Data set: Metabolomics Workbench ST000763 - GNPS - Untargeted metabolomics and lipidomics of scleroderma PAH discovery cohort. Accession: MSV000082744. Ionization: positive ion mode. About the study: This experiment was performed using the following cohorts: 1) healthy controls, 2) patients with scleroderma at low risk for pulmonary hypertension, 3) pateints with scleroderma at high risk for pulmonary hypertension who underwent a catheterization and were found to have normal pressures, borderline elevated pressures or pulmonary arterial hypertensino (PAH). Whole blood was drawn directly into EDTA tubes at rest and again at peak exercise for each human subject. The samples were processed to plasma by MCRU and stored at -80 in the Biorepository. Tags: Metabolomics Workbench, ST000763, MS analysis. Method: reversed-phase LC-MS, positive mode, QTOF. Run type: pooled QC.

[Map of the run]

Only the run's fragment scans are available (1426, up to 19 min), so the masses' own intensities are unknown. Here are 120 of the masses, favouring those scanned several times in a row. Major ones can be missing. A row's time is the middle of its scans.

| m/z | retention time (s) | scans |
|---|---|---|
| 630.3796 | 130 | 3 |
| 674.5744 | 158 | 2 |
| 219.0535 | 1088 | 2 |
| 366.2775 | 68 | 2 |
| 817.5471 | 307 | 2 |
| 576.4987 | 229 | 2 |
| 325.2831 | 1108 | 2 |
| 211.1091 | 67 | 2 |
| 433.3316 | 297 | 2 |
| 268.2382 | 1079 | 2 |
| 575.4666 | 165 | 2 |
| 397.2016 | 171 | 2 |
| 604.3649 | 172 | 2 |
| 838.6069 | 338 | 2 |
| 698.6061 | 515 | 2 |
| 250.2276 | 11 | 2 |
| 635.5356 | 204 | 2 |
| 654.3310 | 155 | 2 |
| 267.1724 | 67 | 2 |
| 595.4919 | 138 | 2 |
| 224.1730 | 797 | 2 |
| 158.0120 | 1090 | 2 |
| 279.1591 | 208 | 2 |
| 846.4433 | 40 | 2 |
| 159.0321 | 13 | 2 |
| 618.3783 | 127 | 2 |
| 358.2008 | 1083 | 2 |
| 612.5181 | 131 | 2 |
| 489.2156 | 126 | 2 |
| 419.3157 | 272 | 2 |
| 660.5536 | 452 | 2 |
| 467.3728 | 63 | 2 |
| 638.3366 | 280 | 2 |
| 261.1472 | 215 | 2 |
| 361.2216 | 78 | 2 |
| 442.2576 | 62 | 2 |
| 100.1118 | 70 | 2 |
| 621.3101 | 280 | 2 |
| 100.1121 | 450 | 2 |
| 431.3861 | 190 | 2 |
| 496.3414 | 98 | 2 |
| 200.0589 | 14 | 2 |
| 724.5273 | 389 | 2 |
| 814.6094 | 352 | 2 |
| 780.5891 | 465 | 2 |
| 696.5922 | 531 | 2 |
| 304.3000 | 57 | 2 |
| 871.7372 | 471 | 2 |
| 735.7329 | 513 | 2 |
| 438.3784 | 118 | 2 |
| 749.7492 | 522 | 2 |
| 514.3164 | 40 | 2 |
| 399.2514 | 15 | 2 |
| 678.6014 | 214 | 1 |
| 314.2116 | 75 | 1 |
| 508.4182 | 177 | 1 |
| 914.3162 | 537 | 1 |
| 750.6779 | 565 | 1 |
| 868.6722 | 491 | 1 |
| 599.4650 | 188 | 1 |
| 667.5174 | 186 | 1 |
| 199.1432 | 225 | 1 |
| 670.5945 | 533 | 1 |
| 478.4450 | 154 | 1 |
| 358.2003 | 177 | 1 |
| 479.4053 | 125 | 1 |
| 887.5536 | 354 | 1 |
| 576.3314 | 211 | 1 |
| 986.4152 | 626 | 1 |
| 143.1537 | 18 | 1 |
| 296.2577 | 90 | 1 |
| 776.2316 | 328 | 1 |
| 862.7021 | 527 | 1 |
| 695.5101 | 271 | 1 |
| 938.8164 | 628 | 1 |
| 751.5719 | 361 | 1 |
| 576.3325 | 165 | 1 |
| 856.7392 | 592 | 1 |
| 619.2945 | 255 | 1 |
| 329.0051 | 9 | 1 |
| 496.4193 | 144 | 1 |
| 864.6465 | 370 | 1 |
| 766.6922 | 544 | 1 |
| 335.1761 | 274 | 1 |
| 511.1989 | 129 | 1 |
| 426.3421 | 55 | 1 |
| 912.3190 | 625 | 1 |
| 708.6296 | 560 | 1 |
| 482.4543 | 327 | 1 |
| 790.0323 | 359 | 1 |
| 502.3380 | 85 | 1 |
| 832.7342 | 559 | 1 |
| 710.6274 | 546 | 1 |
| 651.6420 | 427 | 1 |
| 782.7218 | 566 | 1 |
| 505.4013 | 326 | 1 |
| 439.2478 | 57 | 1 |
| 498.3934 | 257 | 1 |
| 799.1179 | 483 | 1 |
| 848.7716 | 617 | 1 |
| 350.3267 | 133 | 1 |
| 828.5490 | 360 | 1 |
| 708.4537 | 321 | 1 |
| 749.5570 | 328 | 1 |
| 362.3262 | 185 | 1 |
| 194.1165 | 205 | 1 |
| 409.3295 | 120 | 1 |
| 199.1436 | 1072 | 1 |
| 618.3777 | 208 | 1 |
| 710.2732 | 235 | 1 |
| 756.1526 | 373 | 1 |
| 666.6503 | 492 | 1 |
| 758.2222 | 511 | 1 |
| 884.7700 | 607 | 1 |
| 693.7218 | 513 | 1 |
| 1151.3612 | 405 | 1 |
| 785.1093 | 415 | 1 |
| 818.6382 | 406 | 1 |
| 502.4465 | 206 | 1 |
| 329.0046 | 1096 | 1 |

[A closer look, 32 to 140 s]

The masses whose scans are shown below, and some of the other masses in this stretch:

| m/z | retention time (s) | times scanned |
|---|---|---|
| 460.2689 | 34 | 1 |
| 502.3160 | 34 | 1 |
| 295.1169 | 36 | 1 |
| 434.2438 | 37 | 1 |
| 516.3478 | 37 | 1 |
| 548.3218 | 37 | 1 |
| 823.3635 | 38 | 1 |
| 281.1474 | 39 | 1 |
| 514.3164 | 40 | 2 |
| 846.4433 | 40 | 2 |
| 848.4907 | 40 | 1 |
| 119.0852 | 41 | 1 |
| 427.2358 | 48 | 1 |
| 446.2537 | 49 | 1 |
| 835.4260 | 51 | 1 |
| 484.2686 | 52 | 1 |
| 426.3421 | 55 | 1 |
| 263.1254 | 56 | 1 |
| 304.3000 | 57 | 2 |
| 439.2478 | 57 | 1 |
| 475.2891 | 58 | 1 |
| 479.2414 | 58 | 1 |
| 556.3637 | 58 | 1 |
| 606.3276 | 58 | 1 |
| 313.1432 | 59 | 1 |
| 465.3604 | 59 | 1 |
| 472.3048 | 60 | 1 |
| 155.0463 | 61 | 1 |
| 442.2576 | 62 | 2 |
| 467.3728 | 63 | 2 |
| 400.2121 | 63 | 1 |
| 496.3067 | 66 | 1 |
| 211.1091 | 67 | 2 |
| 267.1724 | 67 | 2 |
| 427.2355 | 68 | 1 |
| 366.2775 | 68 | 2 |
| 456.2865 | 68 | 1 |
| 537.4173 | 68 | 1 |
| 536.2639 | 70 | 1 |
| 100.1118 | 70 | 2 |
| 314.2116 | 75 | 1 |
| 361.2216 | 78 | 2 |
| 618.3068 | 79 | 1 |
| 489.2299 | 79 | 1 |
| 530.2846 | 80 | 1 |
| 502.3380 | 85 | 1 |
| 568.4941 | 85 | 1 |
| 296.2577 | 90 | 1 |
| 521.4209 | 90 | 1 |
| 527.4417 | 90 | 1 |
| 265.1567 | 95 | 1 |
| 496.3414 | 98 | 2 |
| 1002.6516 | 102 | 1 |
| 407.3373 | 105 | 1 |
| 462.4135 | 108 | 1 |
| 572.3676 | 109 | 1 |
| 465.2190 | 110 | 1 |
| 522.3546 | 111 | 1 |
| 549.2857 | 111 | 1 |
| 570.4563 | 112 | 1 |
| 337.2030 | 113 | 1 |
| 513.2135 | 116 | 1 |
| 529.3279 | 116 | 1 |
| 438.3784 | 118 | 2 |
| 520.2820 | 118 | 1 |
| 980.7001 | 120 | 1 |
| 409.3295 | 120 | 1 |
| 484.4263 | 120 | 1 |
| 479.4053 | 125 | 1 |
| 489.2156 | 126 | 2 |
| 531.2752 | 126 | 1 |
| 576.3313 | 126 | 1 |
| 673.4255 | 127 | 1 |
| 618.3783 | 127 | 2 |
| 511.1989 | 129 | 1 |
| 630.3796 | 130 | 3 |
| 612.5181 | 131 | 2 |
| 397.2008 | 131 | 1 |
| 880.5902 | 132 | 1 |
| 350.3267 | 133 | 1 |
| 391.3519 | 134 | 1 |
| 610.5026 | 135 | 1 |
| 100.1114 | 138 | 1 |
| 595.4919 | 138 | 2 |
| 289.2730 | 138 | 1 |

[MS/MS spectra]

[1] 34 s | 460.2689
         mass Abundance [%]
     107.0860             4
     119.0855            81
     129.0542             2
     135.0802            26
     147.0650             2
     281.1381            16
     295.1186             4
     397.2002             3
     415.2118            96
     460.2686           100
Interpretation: Ion formula probably C26H38NO6+. Estimated probability 0.59.
Assigned peaks: 460.2686 C26H38NO6+ precursor; 415.2118 C24H31O6+ loss of C2H7N; 281.1381 C15H21O5+ loss of C11H17NO; 135.0802 C9H11O+; 119.0855 C9H11+

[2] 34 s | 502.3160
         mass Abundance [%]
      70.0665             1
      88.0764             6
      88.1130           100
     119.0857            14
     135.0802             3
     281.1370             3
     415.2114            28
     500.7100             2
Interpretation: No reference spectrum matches. Tentative formulas, best first: C29H44NO6+ 0.62; C22H49NO9P+ 0.10. Assuming C29H44NO6+: assigned product ions: 415.2114 C24H31O6+, 119.0857 C9H11+.

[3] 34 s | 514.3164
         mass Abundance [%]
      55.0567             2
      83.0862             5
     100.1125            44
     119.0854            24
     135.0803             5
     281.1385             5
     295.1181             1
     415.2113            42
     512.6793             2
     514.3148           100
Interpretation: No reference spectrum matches. Tentative formulas, best first: C30H44NO6+ 0.46. Fragments with one fitting formula: 119.0854 C9H11+, 100.1125 C6H14N+, 83.0862 C6H11+.

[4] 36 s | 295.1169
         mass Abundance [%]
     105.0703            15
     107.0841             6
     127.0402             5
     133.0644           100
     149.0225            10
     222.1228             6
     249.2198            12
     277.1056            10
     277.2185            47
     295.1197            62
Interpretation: Ion C15H19O6+, likely [M+H]+ of C15H18O6; structure open. A better scan would help confirm this. Estimated probability 0.71.
Assigned peaks: 295.1197 C15H19O6+ precursor; 277.1056 C15H17O5+ loss of H2O; 149.0225 C8H5O3+ loss of C7H14O3; 133.0644 C9H9O+ loss of C6H10O5; 105.0703 C8H9+ loss of C7H10O6

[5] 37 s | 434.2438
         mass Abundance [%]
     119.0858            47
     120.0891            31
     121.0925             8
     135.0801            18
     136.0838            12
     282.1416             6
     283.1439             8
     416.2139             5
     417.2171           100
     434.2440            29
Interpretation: Ion formula probably C26H32N3O3+. A better scan would help confirm this. Estimated probability 0.75.
Assigned peaks: 434.2440 C26H32N3O3+ precursor; 417.2171 C26H29N2O3+ loss of NH3; 283.1439 C17H19N2O2+ loss of C9H13NO; 135.0801 C9H11O+; 119.0858 C9H11+

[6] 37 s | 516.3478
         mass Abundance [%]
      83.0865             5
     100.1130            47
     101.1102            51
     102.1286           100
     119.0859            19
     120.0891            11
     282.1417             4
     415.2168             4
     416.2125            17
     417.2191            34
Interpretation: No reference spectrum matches. No confident formula. Fragments with one fitting formula: 119.0859 C9H11+, 102.1286 C6H16N+, 100.1130 C6H14N+.

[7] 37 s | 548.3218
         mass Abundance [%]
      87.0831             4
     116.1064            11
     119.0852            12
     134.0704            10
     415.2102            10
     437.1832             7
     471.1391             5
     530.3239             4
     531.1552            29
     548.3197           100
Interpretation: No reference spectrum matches. No confident formula. Fragments with one fitting formula: 119.0852 C9H11+.

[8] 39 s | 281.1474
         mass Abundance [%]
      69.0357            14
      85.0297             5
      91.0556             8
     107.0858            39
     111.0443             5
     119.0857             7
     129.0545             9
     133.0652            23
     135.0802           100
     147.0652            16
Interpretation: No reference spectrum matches. No confident formula. Fragments with one fitting formula: 107.0858 C8H11+.

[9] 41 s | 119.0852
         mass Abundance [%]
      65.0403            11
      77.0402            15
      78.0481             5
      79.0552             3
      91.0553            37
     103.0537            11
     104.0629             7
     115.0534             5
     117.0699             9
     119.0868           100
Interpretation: Composition C9H11+; not identified further. Estimated probability 1.00. Likely class: Benzene and substituted derivatives.
Assigned peaks: 119.0868 C9H11+ precursor; 104.0629 C8H8+•; 103.0537 C8H7+ loss of CH4; 91.0553 C7H7+ loss of C2H4; 79.0552 C6H7+ loss of C3H4

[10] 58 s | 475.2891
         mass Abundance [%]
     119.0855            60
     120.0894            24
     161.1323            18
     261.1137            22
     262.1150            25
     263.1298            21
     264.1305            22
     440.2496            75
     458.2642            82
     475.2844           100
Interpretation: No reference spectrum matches. Tentative formulas, best first: C23H40N4NaO5+ 0.21. Mass differences fit NH3 to 458.2642, H2O + NH3 to 440.2496. Fragments with one fitting formula: 161.1323 C12H17+, 119.0855 C9H11+.

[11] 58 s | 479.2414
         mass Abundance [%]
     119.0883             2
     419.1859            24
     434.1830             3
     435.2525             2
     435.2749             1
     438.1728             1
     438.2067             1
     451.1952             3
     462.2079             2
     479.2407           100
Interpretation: Ion formula probably C27H36NaO6+. A better scan would help confirm this. Estimated probability 0.83.
Assigned peaks: 479.2407 C27H36NaO6+ precursor; 435.2525 C26H36NaO4+ loss of CO2; 419.1859 C24H28NaO5+ loss of C3H8O

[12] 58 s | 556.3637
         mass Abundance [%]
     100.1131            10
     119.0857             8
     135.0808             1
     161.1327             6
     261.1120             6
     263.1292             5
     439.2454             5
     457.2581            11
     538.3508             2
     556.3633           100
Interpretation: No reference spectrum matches. Tentative formulas, best first: C33H50NO6+ 0.74; C26H55NO9P+ 0.23. Assuming C33H50NO6+: assigned ions: 538.3508 C33H48NO5+, 457.2581 C27H37O6+, 439.2454 C27H35O5+, 263.1292 C15H19O4+, 261.1120 C15H17O4+, 161.1327 C12H17+, 135.0808 C9H11O+, 119.0857 C9H11+, 100.1131 C6H14N+. Mass differences fit H2O to 538.3508.

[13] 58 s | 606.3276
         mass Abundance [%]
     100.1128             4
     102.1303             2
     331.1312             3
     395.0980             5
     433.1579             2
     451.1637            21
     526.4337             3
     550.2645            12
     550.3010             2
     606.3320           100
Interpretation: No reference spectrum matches. No confident formula. Mass differences fit C4H8 to 550.2645. Fragments with one fitting formula: 100.1128 C6H14N+.

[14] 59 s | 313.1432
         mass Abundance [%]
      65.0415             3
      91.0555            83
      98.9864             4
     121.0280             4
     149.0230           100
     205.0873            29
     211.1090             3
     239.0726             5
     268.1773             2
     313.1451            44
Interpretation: Likely Benzyl butyl phthalate, CCCCOC(=O)c1ccccc1C(=O)OCc1ccccc1 or a close isomer (C19H20O4, [M+H]+). A better scan would help confirm this. Estimated probability 0.83.
Assigned peaks: 313.1451 C19H21O4+ precursor; 205.0873 C12H13O3+ loss of C7H8O; 149.0230 C8H5O3+ loss of C11H16O; 121.0280 C7H5O2+ loss of C12H16O2

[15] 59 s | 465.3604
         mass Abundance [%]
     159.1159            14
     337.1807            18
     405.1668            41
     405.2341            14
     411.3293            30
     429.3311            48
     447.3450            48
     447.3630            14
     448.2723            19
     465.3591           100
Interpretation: Ion formula probably C28H49O5+. A better scan would help confirm this.

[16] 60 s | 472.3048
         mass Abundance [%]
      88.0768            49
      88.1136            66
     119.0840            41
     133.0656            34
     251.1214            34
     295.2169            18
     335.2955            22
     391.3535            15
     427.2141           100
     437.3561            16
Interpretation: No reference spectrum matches. No confident formula. Fragments with one fitting formula: 88.0768 C4H10NO+.

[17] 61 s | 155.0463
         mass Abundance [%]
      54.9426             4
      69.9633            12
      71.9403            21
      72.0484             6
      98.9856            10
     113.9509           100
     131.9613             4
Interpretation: Likely inorganic or metal-containing ion. Estimated probability 0.80.

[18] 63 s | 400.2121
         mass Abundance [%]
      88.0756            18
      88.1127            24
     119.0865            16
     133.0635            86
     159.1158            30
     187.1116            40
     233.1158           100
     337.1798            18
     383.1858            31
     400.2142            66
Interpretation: Composition C23H30NO5+; not identified further. Estimated probability 0.99.
Assigned peaks: 400.2142 C23H30NO5+ precursor; 383.1858 C23H27O5+ loss of NH3; 337.1798 C22H25O3+ loss of CH5NO2; 233.1158 C14H17O3+ loss of C9H13NO2; 187.1116 C13H15O+; 159.1158 C12H15+; 119.0865 C9H11+

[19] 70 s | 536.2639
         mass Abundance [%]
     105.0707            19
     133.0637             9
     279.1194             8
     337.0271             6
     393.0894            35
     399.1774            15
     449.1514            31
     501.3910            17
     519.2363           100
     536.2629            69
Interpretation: Level 4: C26H45NO5P2 | [M+Na]+.
Assigned peaks: 536.2629 C26H45NNaO5P2+ precursor; 519.2363 C26H42NaO5P2+ loss of NH3; 133.0637 C9H9O+; 105.0707 C8H9+

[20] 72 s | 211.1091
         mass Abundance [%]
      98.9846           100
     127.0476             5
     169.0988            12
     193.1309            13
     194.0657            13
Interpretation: Ion C8H20O4P+, likely [M+H]+ of C8H19O4P; structure open. Estimated probability 0.83. Likely class: Organic phosphoric acids and derivatives.
Assigned peaks: 169.0988 C6H18O3P+ loss of C2H2O; 98.9846 H4O4P+ loss of C8H16
Chance of each structure for C8H19O4P [M+H]+: 38% Di-n-butyl phosphate, CCCCOP(=O)(O)OCCCC; 5% dibutan-2-yl hydrogen phosphate, CCC(C)OP(=O)(O)OC(C)CC; 3% Octyl dihydrogen phosphate, CCCCCCCCOP(=O)(O)O; 54% other

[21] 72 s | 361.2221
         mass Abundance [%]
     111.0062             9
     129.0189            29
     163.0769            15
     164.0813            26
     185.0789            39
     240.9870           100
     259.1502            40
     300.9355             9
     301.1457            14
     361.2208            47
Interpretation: Composition C18H33O7+; not identified further. A better scan would help confirm this.

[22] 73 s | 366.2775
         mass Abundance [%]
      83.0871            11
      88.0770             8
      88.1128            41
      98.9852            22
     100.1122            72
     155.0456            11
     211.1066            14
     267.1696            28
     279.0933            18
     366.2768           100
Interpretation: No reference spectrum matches. No confident formula. Fragments with one fitting formula: 100.1122 C6H14N+, 88.1128 C5H14N+.

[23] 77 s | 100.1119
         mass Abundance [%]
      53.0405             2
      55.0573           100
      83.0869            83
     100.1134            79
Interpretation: Ion formula probably C6H14N+. A better scan would help confirm this.

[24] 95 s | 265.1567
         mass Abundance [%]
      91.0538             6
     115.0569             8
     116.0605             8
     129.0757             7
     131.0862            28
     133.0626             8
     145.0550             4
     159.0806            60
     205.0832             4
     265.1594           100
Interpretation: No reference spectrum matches. Tentative formulas, best first: C14H21N2O3+ 0.17; C17H22NaO+ 0.12. Fragments with one fitting formula: 131.0862 C10H11+, 91.0538 C7H7+.

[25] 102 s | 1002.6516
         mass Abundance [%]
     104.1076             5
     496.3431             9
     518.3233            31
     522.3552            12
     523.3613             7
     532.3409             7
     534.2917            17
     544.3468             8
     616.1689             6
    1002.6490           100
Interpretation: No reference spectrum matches. No confident formula. Fragments with one fitting formula: 104.1076 C5H14NO+.

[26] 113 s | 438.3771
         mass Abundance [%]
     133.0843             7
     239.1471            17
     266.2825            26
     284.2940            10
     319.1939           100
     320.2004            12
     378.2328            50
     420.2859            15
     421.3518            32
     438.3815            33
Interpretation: Composition C23H52NO6+; not identified further. A better scan would help confirm this.

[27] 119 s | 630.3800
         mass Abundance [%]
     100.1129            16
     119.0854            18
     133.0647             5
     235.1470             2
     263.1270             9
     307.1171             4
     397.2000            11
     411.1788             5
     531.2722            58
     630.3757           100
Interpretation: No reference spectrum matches. Tentative formulas, best first: C39H52NO6+ 0.22. Fragments with one fitting formula: 119.0854 C9H11+, 100.1129 C6H14N+.

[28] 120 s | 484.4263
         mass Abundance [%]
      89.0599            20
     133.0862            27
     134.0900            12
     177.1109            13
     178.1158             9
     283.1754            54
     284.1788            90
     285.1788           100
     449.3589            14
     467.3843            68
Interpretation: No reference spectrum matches. No confident formula. Fragments with one fitting formula: 89.0599 C4H9O2+.

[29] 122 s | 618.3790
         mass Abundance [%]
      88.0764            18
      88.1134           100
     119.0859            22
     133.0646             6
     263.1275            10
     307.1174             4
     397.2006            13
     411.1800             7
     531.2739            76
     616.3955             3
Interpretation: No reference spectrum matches. No confident formula. Fragments with one fitting formula: 119.0859 C9H11+, 88.0764 C4H10NO+.

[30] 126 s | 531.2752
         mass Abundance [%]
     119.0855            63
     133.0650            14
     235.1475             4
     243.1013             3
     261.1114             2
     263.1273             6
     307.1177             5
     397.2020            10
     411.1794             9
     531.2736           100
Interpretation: Ion formula probably C33H39O6+. This ion alone may not settle the call. Estimated probability 0.88.
Assigned peaks: 531.2736 C33H39O6+ precursor; 411.1794 C24H27O6+ loss of C9H12; 397.2020 C24H29O5+ loss of C9H10O; 307.1177 C16H19O6+; 263.1273 C15H19O4+; 243.1013 C15H15O3+; 235.1475 C18H19+; 133.0650 C9H9O+; 119.0855 C9H11+

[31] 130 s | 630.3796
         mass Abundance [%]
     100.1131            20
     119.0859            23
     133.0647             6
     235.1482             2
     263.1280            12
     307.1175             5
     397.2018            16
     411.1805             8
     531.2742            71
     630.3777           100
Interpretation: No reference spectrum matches. Tentative formulas, best first: C39H52NO6+ 0.16. Fragments with one fitting formula: 119.0859 C9H11+, 100.1131 C6H14N+.

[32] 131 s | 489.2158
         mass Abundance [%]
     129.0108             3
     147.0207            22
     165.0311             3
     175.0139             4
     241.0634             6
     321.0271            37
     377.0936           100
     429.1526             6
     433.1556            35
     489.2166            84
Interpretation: Ion formula probably C23H39O7P2+. This ion alone may not settle the call. Estimated probability 0.65.
Assigned peaks: 489.2166 C23H39O7P2+ precursor; 433.1556 C19H31O7P2+ loss of C4H8; 377.0936 C15H23O7P2+ loss of C8H16; 321.0271 C11H15O7P2+ loss of C12H24; 147.0207 C5H8O3P+

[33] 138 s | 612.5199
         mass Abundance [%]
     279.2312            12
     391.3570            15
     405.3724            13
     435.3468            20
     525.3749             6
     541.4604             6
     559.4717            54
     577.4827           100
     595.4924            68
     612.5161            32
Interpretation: Ion C36H70NO6+, likely [M+NH4]+ of C36H66O6; structure open. Estimated probability 0.86.
Assigned peaks: 612.5161 C36H70NO6+ precursor; 595.4924 C36H67O6+ loss of NH3; 577.4827 C36H65O5+ loss of H2O + NH3; 559.4717 C36H63O4+ loss of 2 H2O + NH3; 541.4604 C36H61O3+; 405.3724 C27H49O2+; 391.3570 C26H47O2+; 279.2312 C18H31O2+

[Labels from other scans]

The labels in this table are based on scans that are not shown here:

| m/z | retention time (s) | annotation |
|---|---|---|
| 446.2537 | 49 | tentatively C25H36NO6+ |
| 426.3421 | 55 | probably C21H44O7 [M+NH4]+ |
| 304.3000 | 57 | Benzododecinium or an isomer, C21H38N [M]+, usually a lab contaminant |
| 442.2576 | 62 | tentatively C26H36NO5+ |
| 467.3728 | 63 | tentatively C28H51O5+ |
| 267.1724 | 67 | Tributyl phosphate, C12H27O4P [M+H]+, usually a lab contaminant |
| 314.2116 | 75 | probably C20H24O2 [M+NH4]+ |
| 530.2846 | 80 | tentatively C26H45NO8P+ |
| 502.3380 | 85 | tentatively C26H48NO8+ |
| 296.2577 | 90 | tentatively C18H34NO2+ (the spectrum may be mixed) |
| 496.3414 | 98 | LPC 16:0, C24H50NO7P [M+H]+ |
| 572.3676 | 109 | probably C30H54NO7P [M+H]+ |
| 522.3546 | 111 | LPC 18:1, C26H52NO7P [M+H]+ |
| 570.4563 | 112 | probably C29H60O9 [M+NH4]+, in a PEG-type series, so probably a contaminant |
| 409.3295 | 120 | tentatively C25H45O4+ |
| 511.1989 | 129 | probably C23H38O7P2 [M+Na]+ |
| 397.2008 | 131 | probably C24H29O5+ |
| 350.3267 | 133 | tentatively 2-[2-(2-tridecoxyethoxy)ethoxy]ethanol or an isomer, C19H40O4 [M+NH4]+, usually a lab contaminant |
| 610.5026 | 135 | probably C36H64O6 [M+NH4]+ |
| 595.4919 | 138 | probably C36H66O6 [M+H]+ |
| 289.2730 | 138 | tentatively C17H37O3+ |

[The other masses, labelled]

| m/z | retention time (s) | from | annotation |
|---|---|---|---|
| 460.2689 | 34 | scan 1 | tentatively C26H38NO6+ |
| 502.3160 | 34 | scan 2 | unknown |
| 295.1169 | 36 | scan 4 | probably C15H18O6 [M+H]+ |
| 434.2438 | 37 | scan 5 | tentatively C26H32N3O3+ |
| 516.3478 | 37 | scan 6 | unknown |
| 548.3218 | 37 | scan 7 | unknown |
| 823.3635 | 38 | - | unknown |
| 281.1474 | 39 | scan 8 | unknown |
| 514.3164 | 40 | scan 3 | unknown |
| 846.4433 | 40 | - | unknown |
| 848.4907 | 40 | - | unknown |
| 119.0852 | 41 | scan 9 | C9H11+ |
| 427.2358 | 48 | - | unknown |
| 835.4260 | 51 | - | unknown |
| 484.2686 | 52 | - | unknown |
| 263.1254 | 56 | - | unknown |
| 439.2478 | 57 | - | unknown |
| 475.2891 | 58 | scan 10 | unknown |
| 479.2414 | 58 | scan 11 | tentatively C27H36NaO6+ |
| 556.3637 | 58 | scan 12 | unknown |
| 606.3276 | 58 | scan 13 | unknown |
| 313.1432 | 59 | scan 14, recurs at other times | likely Benzyl butyl phthalate or an isomer, C19H20O4 [M+H]+, usually a lab contaminant (perhaps background, or a peak's tail) |
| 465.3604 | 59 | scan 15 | tentatively C28H49O5+ |
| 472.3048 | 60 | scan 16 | unknown |
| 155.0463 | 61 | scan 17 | probably an inorganic or metal-containing ion |
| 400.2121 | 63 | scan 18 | C23H30NO5+ |
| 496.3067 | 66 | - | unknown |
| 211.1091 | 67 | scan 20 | probably C8H19O4P [M+H]+ |
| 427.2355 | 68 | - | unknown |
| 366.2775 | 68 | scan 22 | unknown |
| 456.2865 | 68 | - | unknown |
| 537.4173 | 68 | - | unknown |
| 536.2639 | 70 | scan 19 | probably C26H45NO5P2 [M+Na]+ |
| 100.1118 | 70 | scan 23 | tentatively C6H14N+ |
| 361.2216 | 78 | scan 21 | probably C18H33O7+ |
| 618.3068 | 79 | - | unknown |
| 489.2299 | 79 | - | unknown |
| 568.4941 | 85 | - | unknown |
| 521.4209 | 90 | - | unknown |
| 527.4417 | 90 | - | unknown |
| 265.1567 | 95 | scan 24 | unknown |
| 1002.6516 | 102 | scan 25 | unknown |
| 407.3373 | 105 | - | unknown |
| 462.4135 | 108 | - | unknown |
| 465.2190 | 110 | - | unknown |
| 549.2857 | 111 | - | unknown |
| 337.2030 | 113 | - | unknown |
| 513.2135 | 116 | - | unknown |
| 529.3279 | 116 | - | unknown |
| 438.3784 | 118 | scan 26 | probably C23H52NO6+, in a PEG-type series, so probably a contaminant |
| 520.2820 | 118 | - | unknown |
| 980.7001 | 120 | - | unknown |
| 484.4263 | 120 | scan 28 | unknown |
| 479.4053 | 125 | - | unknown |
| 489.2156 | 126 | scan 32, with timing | probably [M+H]+ of the molecule that gives 511.1989 (C23H38O7P2) |
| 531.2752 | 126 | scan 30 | tentatively C33H39O6+ |
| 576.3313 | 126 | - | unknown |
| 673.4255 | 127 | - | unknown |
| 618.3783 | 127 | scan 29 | unknown |
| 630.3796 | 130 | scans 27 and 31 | unknown |
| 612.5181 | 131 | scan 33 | probably C36H66O6 [M+NH4]+ |
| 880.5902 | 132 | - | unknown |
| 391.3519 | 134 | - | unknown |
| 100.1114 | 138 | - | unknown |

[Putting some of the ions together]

- At 129 s, 2 masses probably come from one molecule, C23H38O7P2: 511.1989 [M+Na]+ and 489.2156 [M+H]+.